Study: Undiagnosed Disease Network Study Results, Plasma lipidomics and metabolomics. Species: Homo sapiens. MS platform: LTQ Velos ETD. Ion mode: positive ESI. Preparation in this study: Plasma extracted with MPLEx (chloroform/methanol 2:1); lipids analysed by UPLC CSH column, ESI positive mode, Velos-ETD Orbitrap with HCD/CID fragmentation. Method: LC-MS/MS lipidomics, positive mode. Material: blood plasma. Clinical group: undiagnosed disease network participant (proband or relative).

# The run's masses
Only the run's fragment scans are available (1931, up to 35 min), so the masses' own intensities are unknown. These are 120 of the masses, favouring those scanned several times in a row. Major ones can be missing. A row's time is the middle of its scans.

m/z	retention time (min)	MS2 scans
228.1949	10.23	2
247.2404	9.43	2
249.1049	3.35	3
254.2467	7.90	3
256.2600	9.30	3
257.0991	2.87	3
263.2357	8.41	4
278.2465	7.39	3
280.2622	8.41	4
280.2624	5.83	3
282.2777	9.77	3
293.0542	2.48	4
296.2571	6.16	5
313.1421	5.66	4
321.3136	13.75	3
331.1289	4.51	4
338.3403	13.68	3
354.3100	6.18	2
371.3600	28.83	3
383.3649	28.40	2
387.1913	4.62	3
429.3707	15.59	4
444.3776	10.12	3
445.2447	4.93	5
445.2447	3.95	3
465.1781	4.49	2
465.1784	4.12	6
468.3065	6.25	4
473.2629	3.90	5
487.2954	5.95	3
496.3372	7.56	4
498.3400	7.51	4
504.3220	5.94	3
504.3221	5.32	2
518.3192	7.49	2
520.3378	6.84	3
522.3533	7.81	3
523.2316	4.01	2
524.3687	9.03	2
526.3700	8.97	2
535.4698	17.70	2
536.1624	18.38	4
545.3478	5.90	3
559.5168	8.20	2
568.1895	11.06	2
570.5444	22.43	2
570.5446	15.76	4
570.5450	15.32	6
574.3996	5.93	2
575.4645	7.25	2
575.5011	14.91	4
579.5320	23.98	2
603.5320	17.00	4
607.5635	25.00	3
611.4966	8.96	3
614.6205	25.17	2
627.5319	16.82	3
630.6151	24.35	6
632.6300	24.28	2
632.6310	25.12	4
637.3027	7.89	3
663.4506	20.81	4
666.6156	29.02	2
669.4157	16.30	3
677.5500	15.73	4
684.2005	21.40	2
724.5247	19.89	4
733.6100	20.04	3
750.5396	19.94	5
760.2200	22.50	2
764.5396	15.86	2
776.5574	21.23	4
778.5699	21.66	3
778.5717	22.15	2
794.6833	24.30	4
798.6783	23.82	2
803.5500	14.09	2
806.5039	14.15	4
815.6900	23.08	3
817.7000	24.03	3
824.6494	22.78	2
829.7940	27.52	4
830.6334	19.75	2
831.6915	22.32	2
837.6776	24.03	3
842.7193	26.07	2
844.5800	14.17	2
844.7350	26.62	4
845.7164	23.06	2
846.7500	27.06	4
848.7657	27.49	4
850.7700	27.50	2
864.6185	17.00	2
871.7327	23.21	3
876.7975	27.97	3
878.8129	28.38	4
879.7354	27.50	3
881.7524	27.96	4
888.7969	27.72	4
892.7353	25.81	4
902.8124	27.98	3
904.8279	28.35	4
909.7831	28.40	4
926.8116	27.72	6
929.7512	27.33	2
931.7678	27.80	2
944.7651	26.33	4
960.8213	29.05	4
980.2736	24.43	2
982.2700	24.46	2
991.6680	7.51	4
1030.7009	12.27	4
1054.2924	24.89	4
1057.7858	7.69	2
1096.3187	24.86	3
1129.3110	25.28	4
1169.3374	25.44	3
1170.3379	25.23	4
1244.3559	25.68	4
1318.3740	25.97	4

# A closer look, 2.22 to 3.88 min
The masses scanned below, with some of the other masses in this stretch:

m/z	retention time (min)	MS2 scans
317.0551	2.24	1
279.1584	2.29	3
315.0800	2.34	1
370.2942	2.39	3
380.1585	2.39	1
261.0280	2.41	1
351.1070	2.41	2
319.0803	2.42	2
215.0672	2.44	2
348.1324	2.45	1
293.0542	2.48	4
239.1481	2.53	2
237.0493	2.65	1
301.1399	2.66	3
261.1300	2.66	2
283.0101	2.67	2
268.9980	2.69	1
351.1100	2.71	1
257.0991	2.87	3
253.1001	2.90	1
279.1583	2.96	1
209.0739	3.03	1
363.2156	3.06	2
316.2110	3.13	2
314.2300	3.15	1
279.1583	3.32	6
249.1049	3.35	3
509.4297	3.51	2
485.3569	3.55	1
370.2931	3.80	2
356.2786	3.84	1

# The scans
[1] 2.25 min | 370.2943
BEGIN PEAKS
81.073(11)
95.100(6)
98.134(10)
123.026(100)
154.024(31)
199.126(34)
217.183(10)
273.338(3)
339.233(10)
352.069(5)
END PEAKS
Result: Ion formula probably C21H40NO4+. A better scan would help confirm this. Some main peaks are unassigned, so the spectrum may be mixed.

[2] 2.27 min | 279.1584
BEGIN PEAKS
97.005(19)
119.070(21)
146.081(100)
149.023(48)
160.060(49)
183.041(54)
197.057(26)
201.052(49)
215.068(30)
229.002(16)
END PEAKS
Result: Ion formula probably C16H23O4+. A better scan would help confirm this. Some main peaks are unassigned, so the spectrum may be mixed.

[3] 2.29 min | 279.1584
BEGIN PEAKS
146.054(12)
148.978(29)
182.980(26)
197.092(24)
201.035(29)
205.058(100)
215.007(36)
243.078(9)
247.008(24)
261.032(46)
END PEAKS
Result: Ion formula probably C16H23O4+. A better scan would help confirm this. Some main peaks are unassigned, so the spectrum may be mixed.

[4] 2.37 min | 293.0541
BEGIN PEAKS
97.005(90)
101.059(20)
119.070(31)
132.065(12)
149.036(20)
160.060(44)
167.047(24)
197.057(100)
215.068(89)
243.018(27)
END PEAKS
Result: Likely inorganic or metal-containing ion. A better scan would help confirm this. Estimated probability 0.78.

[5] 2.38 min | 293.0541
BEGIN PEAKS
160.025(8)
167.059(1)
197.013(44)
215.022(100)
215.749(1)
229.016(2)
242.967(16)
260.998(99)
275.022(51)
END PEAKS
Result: Likely inorganic or metal-containing ion. A better scan would help confirm this. Estimated probability 0.78.

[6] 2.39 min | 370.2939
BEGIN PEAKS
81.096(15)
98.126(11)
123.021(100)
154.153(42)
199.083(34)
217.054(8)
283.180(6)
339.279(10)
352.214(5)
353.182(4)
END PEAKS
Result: Ion formula probably C21H40NO4+. A better scan would help confirm this. Some main peaks are unassigned, so the spectrum may be mixed.

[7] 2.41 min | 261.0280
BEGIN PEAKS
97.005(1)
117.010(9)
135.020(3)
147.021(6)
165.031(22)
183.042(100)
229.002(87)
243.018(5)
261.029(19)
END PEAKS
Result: Likely metal adduct ion. Estimated probability 0.72.

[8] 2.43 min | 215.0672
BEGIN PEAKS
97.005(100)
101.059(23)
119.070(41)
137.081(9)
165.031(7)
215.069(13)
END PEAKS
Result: Ion formula probably C6H16O6P+. Estimated probability 0.68. Likely class: Organic phosphonic acids and derivatives.
Peak assignments:
  97.005 CH6O3P+
  101.059 C5H9O2+
  119.070 C5H11O3+
  165.031 C5H10O4P+
  215.069 precursor

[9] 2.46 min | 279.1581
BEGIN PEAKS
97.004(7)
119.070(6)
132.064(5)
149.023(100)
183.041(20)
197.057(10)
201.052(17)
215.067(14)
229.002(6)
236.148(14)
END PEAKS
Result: Likely formula C16H22O4 ([M+H]+, ion C16H23O4+). Estimated probability 0.79. Likely class: Benzene and substituted derivatives.
Peak assignments:
  119.070 C5H11O3+
  149.023 C8H5O3+
Structure candidates for C16H22O4 [M+H]+, most likely first:
  Dibutyl phthalate, CCCCOC(=O)c1ccccc1C(=O)OCCCC 0.14
  none of these 0.86

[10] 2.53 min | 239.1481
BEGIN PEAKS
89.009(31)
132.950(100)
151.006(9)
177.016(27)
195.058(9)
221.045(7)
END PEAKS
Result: Composition C10H23O6+; not identified further. A better scan would help confirm this. Some main peaks are unassigned, so the spectrum may be mixed.

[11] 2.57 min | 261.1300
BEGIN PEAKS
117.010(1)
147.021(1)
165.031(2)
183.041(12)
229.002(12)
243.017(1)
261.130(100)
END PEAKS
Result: Composition C10H22NaO6+; not identified further. This ion alone may not settle the call.

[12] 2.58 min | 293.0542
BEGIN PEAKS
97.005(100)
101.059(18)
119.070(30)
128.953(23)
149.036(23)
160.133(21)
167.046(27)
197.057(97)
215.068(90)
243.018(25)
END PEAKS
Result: Likely inorganic or metal-containing ion. A better scan would help confirm this. Estimated probability 0.78.

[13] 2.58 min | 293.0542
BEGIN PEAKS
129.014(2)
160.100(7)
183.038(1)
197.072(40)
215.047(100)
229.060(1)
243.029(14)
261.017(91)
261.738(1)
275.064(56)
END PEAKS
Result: Likely inorganic or metal-containing ion. A better scan would help confirm this. Estimated probability 0.78.

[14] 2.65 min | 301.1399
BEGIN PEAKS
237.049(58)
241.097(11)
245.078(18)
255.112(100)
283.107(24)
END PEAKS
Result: Composition C16H22NaO4+; not identified further. This ion alone may not settle the call.

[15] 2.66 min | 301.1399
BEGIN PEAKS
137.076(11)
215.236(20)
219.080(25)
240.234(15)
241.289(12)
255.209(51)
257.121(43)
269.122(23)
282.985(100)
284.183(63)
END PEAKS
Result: Ion formula probably C16H22NaO4+. This ion alone may not settle the call. Some main peaks are unassigned, so the spectrum may be mixed.

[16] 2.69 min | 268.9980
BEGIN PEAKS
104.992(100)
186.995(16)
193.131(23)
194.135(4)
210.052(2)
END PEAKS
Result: Reads as salt cluster ion (C6H9O6Na4+). A better scan would help confirm this. Estimated probability 0.90.

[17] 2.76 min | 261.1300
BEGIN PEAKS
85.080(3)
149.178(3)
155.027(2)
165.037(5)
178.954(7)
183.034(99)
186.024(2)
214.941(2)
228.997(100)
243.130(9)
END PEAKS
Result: Ion formula probably C10H22NaO6+. This ion alone may not settle the call. Some main peaks are unassigned, so the spectrum may be mixed.

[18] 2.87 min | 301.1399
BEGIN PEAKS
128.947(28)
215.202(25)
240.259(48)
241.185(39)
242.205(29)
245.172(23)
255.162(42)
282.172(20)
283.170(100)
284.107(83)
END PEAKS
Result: Ion formula probably C16H22NaO4+. A better scan would help confirm this. Some main peaks are unassigned, so the spectrum may be mixed.

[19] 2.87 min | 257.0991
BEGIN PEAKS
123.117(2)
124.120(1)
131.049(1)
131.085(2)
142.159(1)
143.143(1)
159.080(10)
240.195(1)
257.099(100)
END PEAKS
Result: Ion formula probably C16H17OS+. Estimated probability 0.65.
Peak assignments:
  131.049 C9H7O+
  131.085 C10H11+
  159.080 C11H11O+
  257.099 precursor

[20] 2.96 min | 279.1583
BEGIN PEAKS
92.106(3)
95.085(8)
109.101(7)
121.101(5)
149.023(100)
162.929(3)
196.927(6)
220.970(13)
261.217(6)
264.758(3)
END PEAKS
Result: Likely formula C16H22O4 ([M+H]+, ion C16H23O4+). Estimated probability 0.94. Likely class: Benzene and substituted derivatives.
Peak assignments:
  95.085 C7H11+
  109.101 C8H13+
  121.101 C9H13+
  149.023 C8H5O3+

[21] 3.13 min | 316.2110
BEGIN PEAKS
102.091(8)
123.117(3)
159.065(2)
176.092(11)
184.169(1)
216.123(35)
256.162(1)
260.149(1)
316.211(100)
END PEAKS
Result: [M+H]+ of C16H29NO5; best candidate, uncertain: COC(=O)CCC(=O)OCCN1C(C)(C)CC(O)CC1(C)C. Estimated probability 0.64.
Peak assignments:
  102.091 C5H12NO+
  123.117 C9H15+
  159.065 C7H11O4+
  176.092 C7H14NO4+
  216.123 C10H18NO4+
  260.149 C12H22NO5+
  316.211 precursor
Structure candidates for C16H29NO5 [M+H]+, most likely first:
  COC(=O)CCC(=O)OCCN1C(C)(C)CC(O)CC1(C)C 0.64
  C=C(CC(=O)OC)OOCCN1C(C)(C)CC(O)CC1(C)C 0.06
  COC(=O)CCC(=O)OCCN1C(C)(C)CCC(O)C1(C)C 0.03
  none of these 0.27

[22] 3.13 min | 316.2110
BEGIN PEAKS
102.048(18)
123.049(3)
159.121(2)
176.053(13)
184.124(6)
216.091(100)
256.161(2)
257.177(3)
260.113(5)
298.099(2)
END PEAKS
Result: Composition C16H30NO5+; not identified further. A better scan would help confirm this. Some main peaks are unassigned, so the spectrum may be mixed.

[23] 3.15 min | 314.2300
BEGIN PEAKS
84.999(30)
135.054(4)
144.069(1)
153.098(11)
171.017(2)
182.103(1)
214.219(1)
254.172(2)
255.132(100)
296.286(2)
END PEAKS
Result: Ion formula probably C17H32NO4+. A better scan would help confirm this. Some main peaks are unassigned, so the spectrum may be mixed.

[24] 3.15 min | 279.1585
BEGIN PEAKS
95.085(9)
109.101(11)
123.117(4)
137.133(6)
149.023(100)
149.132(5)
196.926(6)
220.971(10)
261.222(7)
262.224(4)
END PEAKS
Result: Likely formula C16H22O4 ([M+H]+, ion C16H23O4+). Estimated probability 0.91. Likely class: Benzene and substituted derivatives.
Peak assignments:
  95.085 C7H11+
  109.101 C8H13+
  123.117 C9H15+
  137.133 C10H17+
  149.023 C8H5O3+
  149.132 C11H17+

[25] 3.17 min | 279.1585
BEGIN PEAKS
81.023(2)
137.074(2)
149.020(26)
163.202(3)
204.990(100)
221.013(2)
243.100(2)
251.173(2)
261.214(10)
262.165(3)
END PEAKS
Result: Composition C16H23O4+; not identified further. A better scan would help confirm this. Some main peaks are unassigned, so the spectrum may be mixed.

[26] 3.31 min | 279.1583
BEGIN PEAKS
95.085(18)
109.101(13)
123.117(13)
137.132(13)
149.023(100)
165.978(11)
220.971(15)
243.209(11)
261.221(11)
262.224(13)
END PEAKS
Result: Likely formula C16H22O4 ([M+H]+, ion C16H23O4+). Estimated probability 0.72. Likely class: Benzene and substituted derivatives.
Peak assignments:
  95.085 C7H11+
  109.101 C8H13+
  123.117 C9H15+
  137.132 C10H17+
  149.023 C8H5O3+

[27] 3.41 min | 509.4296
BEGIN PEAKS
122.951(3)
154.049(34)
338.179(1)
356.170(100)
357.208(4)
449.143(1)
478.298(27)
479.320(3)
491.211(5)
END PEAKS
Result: Ion formula probably C30H57N2O4+. A better scan would help confirm this.

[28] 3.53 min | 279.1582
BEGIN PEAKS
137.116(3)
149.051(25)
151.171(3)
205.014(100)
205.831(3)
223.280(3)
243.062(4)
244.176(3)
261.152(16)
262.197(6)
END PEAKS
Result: Ion formula probably C16H23O4+. A better scan would help confirm this. Some main peaks are unassigned, so the spectrum may be mixed.

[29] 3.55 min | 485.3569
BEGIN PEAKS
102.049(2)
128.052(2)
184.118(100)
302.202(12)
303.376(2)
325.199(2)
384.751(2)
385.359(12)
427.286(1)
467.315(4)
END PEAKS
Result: Ion formula probably C26H49N2O6+. A better scan would help confirm this. Some main peaks are unassigned, so the spectrum may be mixed.

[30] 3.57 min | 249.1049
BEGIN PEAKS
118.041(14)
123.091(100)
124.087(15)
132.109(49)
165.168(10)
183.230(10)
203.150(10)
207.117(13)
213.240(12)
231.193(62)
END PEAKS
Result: Low-mass fragments fit 124.087 C6H10N3+, 123.091 C7H11N2+.

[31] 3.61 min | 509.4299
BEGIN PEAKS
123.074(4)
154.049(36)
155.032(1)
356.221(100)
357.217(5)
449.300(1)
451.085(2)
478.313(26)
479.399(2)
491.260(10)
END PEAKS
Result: Ion formula probably C30H57N2O4+. A better scan would help confirm this.

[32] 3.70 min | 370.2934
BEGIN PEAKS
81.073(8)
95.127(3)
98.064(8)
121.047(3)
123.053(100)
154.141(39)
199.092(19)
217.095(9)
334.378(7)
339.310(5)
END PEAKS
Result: Ion formula probably C21H40NO4+. Estimated probability 0.78.

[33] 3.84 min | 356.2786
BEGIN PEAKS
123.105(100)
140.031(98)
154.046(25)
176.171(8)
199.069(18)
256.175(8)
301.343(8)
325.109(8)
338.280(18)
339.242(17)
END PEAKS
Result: Ion formula probably C20H38NO4+. A better scan would help confirm this.

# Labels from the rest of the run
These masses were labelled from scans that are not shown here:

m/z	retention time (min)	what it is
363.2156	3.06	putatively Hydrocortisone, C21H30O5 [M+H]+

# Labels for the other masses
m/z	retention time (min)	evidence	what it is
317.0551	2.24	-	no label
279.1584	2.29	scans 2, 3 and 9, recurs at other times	probably C16H22O4 [M+H]+ (perhaps background, or a peak's tail)
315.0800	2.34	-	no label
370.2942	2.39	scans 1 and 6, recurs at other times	tentatively C21H40NO4+ (the spectrum may be mixed) (perhaps background, or a peak's tail)
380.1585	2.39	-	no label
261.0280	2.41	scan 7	probably a metal adduct ion
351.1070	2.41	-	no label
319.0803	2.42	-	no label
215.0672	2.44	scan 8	tentatively C6H16O6P+
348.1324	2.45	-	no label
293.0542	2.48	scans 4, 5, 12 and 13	probably an inorganic or metal-containing ion
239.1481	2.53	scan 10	probably C10H23O6+ (the spectrum may be mixed)
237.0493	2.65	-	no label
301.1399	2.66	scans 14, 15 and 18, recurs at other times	probably C16H22NaO4+ (perhaps background, or a peak's tail)
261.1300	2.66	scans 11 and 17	probably C10H22NaO6+
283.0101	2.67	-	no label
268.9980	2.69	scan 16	probably a salt cluster ion
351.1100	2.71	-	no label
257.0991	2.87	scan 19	tentatively C16H17OS+
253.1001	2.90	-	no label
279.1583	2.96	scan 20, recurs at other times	probably C16H22O4 [M+H]+ (perhaps background, or a peak's tail)
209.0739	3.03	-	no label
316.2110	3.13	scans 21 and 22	tentatively COC(=O)CCC(=O)OCCN1C(C)(C)CC(O)CC1(C)C, C16H29NO5 [M+H]+, usually a lab contaminant
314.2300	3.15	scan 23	tentatively C17H32NO4+ (the spectrum may be mixed)
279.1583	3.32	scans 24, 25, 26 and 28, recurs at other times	probably C16H22O4 [M+H]+ (perhaps background, or a peak's tail)
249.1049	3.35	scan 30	no label
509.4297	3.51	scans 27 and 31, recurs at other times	tentatively C30H57N2O4+ (perhaps background, or a peak's tail)
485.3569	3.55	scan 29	tentatively C26H49N2O6+ (the spectrum may be mixed)
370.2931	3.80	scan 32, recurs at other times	tentatively C21H40NO4+ (perhaps background, or a peak's tail)
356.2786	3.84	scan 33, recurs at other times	tentatively C20H38NO4+ (perhaps background, or a peak's tail)